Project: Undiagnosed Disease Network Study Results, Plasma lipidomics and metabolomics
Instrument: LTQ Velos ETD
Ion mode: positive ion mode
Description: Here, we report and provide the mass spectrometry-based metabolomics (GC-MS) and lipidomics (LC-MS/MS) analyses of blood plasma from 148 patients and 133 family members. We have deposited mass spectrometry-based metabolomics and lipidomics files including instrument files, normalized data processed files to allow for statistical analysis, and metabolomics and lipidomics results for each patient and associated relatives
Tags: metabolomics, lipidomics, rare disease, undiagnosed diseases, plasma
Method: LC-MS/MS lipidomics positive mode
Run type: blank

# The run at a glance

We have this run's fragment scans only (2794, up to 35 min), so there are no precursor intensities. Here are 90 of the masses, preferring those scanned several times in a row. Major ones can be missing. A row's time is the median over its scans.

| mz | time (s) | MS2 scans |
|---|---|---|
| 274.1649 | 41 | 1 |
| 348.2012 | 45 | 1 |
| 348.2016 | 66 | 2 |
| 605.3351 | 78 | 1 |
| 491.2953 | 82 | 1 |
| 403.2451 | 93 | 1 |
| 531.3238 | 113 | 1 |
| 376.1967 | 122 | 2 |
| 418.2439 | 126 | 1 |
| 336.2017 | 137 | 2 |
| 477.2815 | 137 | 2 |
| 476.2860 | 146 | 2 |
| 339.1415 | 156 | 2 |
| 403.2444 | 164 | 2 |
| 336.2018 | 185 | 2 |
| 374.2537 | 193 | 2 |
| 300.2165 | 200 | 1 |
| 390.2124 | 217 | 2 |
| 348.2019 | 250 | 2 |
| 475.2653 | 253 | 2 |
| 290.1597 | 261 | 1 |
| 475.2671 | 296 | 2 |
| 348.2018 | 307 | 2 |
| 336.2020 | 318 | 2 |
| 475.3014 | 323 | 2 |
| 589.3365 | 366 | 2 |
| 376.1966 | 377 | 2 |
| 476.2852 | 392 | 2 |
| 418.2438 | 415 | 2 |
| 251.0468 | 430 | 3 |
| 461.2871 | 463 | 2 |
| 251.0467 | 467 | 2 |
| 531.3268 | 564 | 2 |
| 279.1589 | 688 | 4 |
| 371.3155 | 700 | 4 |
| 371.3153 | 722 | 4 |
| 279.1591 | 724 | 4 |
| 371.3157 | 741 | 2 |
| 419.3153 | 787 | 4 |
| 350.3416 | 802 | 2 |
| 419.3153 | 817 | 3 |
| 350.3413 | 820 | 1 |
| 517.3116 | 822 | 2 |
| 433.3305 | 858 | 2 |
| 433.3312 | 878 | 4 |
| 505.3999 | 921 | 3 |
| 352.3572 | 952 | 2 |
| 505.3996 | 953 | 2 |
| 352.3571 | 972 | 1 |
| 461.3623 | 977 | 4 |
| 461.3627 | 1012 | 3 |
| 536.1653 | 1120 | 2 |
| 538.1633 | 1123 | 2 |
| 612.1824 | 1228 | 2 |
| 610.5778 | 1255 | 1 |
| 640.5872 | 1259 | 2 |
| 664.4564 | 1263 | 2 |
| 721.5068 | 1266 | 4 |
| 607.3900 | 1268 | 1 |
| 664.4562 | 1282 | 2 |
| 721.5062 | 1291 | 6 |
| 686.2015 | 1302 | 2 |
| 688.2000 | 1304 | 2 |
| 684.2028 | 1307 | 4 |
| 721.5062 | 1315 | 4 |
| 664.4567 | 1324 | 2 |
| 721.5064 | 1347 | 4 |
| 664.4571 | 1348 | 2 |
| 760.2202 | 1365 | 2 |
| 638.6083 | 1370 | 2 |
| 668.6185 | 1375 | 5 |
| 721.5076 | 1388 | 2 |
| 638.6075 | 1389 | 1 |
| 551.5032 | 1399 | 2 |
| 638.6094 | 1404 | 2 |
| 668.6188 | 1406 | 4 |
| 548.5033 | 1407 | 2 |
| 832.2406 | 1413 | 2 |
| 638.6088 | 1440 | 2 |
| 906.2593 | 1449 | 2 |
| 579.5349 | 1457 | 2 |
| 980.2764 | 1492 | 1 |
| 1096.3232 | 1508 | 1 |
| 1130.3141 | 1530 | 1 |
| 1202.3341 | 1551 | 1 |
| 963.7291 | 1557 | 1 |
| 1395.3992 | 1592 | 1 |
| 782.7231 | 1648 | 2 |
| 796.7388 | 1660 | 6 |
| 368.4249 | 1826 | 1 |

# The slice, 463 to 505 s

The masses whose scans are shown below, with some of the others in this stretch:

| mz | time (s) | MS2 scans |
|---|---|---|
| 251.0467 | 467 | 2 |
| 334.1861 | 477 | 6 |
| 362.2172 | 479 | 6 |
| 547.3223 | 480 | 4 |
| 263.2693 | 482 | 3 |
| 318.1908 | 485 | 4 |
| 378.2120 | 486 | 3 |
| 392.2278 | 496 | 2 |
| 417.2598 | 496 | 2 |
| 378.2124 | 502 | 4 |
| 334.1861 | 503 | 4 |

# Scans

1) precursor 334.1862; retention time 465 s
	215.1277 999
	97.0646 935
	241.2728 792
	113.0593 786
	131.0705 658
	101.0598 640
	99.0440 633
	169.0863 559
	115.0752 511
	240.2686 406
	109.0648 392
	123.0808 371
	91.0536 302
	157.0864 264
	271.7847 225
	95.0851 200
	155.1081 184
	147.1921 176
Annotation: Tentative composition C15H28NO7+. A better scan would help confirm this. Confidence 0.69.
Fragment ions: 91.0536 = C7H7+; 95.0851 = C7H11+; 97.0646 = C6H9O+; 99.0440 = C5H7O2+; 101.0598 = C5H9O2+; 109.0648 = C7H9O+; 113.0593 = C6H9O2+; 115.0752 = C6H11O2+; 123.0808 = C8H11O+; 131.0705 = C6H11O3+; 157.0864 = C8H13O3+; 169.0863 = C9H13O3+; 215.1277 = C11H19O4+

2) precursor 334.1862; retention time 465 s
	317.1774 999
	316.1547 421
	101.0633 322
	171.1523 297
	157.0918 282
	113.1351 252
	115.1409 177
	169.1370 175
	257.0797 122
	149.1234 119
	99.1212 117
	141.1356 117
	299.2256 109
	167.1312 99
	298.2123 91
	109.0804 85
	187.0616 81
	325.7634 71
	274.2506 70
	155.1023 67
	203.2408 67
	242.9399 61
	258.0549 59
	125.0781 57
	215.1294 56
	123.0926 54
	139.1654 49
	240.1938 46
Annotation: Tentative composition C15H28NO7+. A better scan would help confirm this. Some main peaks are unassigned, so the spectrum may be mixed.

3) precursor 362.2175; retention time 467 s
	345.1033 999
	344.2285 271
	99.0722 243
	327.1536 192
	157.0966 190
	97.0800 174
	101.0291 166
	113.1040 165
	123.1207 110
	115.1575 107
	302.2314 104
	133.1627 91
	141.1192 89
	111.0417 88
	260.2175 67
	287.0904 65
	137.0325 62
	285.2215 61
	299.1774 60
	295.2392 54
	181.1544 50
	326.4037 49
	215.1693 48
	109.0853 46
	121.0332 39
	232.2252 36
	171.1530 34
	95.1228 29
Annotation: The ion is C17H32NO7+. A better scan would help confirm this. Some main peaks are unassigned, so the spectrum may be mixed.

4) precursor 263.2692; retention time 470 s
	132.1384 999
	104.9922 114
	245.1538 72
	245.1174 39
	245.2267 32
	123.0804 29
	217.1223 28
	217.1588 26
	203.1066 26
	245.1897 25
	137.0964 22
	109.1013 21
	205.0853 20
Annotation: Tentative composition C14H35N2O2+. Confidence 0.74.
Fragment ions: 132.1384 = C7H18NO+

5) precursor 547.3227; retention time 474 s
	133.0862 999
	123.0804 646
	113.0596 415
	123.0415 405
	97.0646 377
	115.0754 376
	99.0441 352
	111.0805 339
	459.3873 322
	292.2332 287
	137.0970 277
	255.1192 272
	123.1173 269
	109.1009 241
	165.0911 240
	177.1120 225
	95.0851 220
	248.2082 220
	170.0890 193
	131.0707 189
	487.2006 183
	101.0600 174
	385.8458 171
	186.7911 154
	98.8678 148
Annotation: By mass alone: 165.0911 C10H13O2+, 133.0862 C6H13O3+, 131.0707 C6H11O3+, 123.1173 C9H15+, 123.0804 C8H11O+, 115.0754 C6H11O2+, 113.0596 C6H9O2+, 111.0805 C7H11O+, 109.1009 C8H13+, 101.0600 C5H9O2+, 99.0441 C5H7O2+, 97.0646 C6H9O+, 95.0851 C7H11+. Often a marker: 133.0862 (polyethylene glycol unit); isomers are possible.

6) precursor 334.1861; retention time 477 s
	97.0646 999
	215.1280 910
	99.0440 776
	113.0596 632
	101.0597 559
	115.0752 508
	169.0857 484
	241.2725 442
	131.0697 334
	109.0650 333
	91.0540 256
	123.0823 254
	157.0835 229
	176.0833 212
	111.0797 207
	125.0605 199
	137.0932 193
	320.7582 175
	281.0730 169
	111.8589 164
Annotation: Ion C15H28NO7+, likely [M+NH4]+ of C15H24O7; structure open. A better scan would help confirm this. Confidence 0.75.
Fragment ions: 91.0540 = C7H7+; 97.0646 = C6H9O+; 99.0440 = C5H7O2+; 101.0597 = C5H9O2+; 109.0650 = C7H9O+; 111.0797 = C7H11O+; 113.0596 = C6H9O2+; 115.0752 = C6H11O2+; 125.0605 = C7H9O2+; 131.0697 = C6H11O3+; 169.0857 = C9H13O3+; 176.0833 = C11H12O2+•; 215.1280 = C11H19O4+

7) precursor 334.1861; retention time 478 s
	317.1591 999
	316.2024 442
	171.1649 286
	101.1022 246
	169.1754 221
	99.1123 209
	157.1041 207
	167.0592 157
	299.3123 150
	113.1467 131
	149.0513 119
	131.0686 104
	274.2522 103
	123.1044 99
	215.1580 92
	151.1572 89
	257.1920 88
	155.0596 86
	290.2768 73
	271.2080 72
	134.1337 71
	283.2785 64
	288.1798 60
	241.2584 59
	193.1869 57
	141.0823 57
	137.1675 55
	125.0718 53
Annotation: The ion is C15H28NO7+. A better scan would help confirm this. Some main peaks are unassigned, so the spectrum may be mixed.

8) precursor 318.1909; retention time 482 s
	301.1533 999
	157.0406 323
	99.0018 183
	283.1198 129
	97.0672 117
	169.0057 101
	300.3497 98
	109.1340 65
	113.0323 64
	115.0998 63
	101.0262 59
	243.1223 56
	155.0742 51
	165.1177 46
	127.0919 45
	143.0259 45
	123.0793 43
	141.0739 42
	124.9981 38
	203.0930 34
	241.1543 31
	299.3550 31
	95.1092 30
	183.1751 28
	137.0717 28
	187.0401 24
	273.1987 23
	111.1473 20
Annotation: The ion is C15H28NO6+. A better scan would help confirm this.

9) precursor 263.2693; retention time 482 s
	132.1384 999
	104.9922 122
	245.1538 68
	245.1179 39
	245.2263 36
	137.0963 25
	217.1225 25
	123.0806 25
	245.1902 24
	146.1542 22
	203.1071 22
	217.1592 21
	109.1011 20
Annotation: Tentative composition C14H35N2O2+. Confidence 0.74.
Fragment ions: 132.1384 = C7H18NO+

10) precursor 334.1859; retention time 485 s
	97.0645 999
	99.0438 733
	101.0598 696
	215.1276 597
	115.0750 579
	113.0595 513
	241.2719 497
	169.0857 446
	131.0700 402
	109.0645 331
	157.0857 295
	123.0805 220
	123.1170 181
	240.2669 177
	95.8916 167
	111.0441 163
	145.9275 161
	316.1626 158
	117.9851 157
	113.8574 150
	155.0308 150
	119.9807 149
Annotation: Ion C15H28NO7+, likely [M+NH4]+ of C15H24O7; structure open. A better scan would help confirm this. Confidence 0.75.
Fragment ions: 97.0645 = C6H9O+; 99.0438 = C5H7O2+; 101.0598 = C5H9O2+; 109.0645 = C7H9O+; 111.0441 = C6H7O2+; 113.0595 = C6H9O2+; 115.0750 = C6H11O2+; 123.0805 = C8H11O+; 123.1170 = C9H15+; 131.0700 = C6H11O3+; 157.0857 = C8H13O3+; 169.0857 = C9H13O3+; 215.1276 = C11H19O4+

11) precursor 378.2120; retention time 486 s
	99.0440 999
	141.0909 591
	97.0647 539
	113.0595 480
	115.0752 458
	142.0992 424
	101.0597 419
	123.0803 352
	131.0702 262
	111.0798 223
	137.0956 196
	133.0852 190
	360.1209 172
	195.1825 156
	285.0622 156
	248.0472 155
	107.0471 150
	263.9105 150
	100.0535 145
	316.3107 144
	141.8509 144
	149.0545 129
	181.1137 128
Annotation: Tentative composition C17H32NO8+. The call may need more than this one scan. Confidence 0.72.
Fragment ions: 97.0647 = C6H9O+; 99.0440 = C5H7O2+; 101.0597 = C5H9O2+; 111.0798 = C7H11O+; 113.0595 = C6H9O2+; 115.0752 = C6H11O2+; 123.0803 = C8H11O+; 131.0702 = C6H11O3+; 133.0852 = C6H13O3+; 137.0956 = C9H13O+; 141.0909 = C8H13O2+

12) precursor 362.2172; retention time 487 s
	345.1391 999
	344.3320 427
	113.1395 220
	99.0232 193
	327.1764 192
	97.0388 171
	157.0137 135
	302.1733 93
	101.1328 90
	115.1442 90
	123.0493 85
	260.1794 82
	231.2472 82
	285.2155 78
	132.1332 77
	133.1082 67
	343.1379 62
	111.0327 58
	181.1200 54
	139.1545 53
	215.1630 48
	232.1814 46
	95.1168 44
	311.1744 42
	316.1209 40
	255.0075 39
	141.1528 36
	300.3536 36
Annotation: The ion is C17H32NO7+. A better scan would help confirm this. Some main peaks are unassigned, so the spectrum may be mixed.

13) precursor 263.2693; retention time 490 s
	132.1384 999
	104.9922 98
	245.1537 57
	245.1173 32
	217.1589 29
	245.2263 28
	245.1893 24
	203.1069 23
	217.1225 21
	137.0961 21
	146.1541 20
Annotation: Tentative composition C14H35N2O2+. Confidence 0.74.
Fragment ions: 132.1384 = C7H18NO+

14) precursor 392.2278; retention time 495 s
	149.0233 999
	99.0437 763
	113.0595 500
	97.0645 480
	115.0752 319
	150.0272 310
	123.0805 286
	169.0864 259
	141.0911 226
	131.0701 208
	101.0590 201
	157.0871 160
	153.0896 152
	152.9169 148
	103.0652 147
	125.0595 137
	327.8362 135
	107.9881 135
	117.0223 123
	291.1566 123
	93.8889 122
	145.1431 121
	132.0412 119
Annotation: Tentative composition C18H34NO8+. A better scan would help confirm this. Confidence 0.71.
Fragment ions: 97.0645 = C6H9O+; 99.0437 = C5H7O2+; 101.0590 = C5H9O2+; 113.0595 = C6H9O2+; 115.0752 = C6H11O2+; 123.0805 = C8H11O+; 125.0595 = C7H9O2+; 131.0701 = C6H11O3+; 141.0911 = C8H13O2+; 149.0233 = C8H5O3+; 169.0864 = C9H13O3+

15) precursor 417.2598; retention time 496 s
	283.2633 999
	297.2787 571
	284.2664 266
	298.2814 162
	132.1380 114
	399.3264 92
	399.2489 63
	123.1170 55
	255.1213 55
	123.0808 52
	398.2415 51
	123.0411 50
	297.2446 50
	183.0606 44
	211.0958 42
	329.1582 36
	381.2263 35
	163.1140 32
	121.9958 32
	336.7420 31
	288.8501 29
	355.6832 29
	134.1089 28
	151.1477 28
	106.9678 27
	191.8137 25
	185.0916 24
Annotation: Formula candidates: C20H37N2O7+, score 0.71. If right, neutral C20H36N2O7, [M+H]+. Under C20H37N2O7+: fragments: 399.2489 C20H35N2O6+, 297.2787 C19H37O2+, 283.2633 C18H35O2+, 211.0958 C11H15O4+, 183.0606 C4H11N2O6+, 132.1380 C7H18NO+, 123.1170 C9H15+, 123.0808 C8H11O+.

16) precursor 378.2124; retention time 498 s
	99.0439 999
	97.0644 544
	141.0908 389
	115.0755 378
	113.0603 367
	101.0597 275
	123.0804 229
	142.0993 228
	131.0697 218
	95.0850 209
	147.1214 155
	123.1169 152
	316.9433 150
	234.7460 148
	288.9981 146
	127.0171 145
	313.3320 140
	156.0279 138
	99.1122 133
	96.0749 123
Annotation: Tentative composition C17H32NO8+. The call may need more than this one scan. Confidence 0.71.
Fragment ions: 95.0850 = C7H11+; 97.0644 = C6H9O+; 99.0439 = C5H7O2+; 101.0597 = C5H9O2+; 113.0603 = C6H9O2+; 115.0755 = C6H11O2+; 123.0804 = C8H11O+; 123.1169 = C9H15+; 131.0697 = C6H11O3+; 141.0908 = C8H13O2+

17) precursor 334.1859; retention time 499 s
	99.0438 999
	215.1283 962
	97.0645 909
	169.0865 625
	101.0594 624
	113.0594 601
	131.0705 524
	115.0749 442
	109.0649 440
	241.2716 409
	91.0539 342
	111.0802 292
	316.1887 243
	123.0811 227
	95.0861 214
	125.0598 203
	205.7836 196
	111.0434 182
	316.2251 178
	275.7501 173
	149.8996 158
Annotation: Tentative composition C15H28NO7+. The call may need more than this one scan. Confidence 0.82.
Fragment ions: 91.0539 = C7H7+; 95.0861 = C7H11+; 97.0645 = C6H9O+; 99.0438 = C5H7O2+; 101.0594 = C5H9O2+; 109.0649 = C7H9O+; 111.0434 = C6H7O2+; 111.0802 = C7H11O+; 113.0594 = C6H9O2+; 115.0749 = C6H11O2+; 123.0811 = C8H11O+; 125.0598 = C7H9O2+; 131.0705 = C6H11O3+; 169.0865 = C9H13O3+; 215.1283 = C11H19O4+

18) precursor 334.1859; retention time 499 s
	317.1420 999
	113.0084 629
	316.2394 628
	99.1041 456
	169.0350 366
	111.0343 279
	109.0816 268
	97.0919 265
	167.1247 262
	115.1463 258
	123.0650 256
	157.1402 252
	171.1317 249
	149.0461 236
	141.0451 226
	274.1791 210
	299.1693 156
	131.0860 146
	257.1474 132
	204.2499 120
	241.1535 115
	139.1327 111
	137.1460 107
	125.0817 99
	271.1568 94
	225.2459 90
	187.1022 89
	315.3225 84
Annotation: By mass alone: 149.0461 C6H5N4O+, 141.0451 C9H5N2+, 131.0860 C10H11+, 125.0817 C5H9N4+, 123.0650 C4H11O4+.

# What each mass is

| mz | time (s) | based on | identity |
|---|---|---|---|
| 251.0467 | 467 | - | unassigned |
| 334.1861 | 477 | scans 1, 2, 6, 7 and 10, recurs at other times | probably C15H24O7 [M+NH4]+ (perhaps background, or a peak's tail) |
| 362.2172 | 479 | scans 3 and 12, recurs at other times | probably C17H32NO7+ (the spectrum may be mixed) (perhaps background, or a peak's tail) |
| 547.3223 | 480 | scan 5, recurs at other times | unassigned (perhaps background, or a peak's tail) |
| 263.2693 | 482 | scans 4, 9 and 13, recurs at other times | tentatively C14H35N2O2+ (perhaps background, or a peak's tail) |
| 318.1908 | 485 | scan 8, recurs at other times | probably C15H28NO6+ (perhaps background, or a peak's tail) |
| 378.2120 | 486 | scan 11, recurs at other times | tentatively C17H32NO8+ (perhaps background, or a peak's tail) |
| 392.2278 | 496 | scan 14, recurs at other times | tentatively C18H34NO8+ (perhaps background, or a peak's tail) |
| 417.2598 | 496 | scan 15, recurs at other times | unassigned (perhaps background, or a peak's tail) |
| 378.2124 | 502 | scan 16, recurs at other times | tentatively C17H32NO8+ (perhaps background, or a peak's tail) |
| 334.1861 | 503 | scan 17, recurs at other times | tentatively C15H28NO7+ (perhaps background, or a peak's tail) |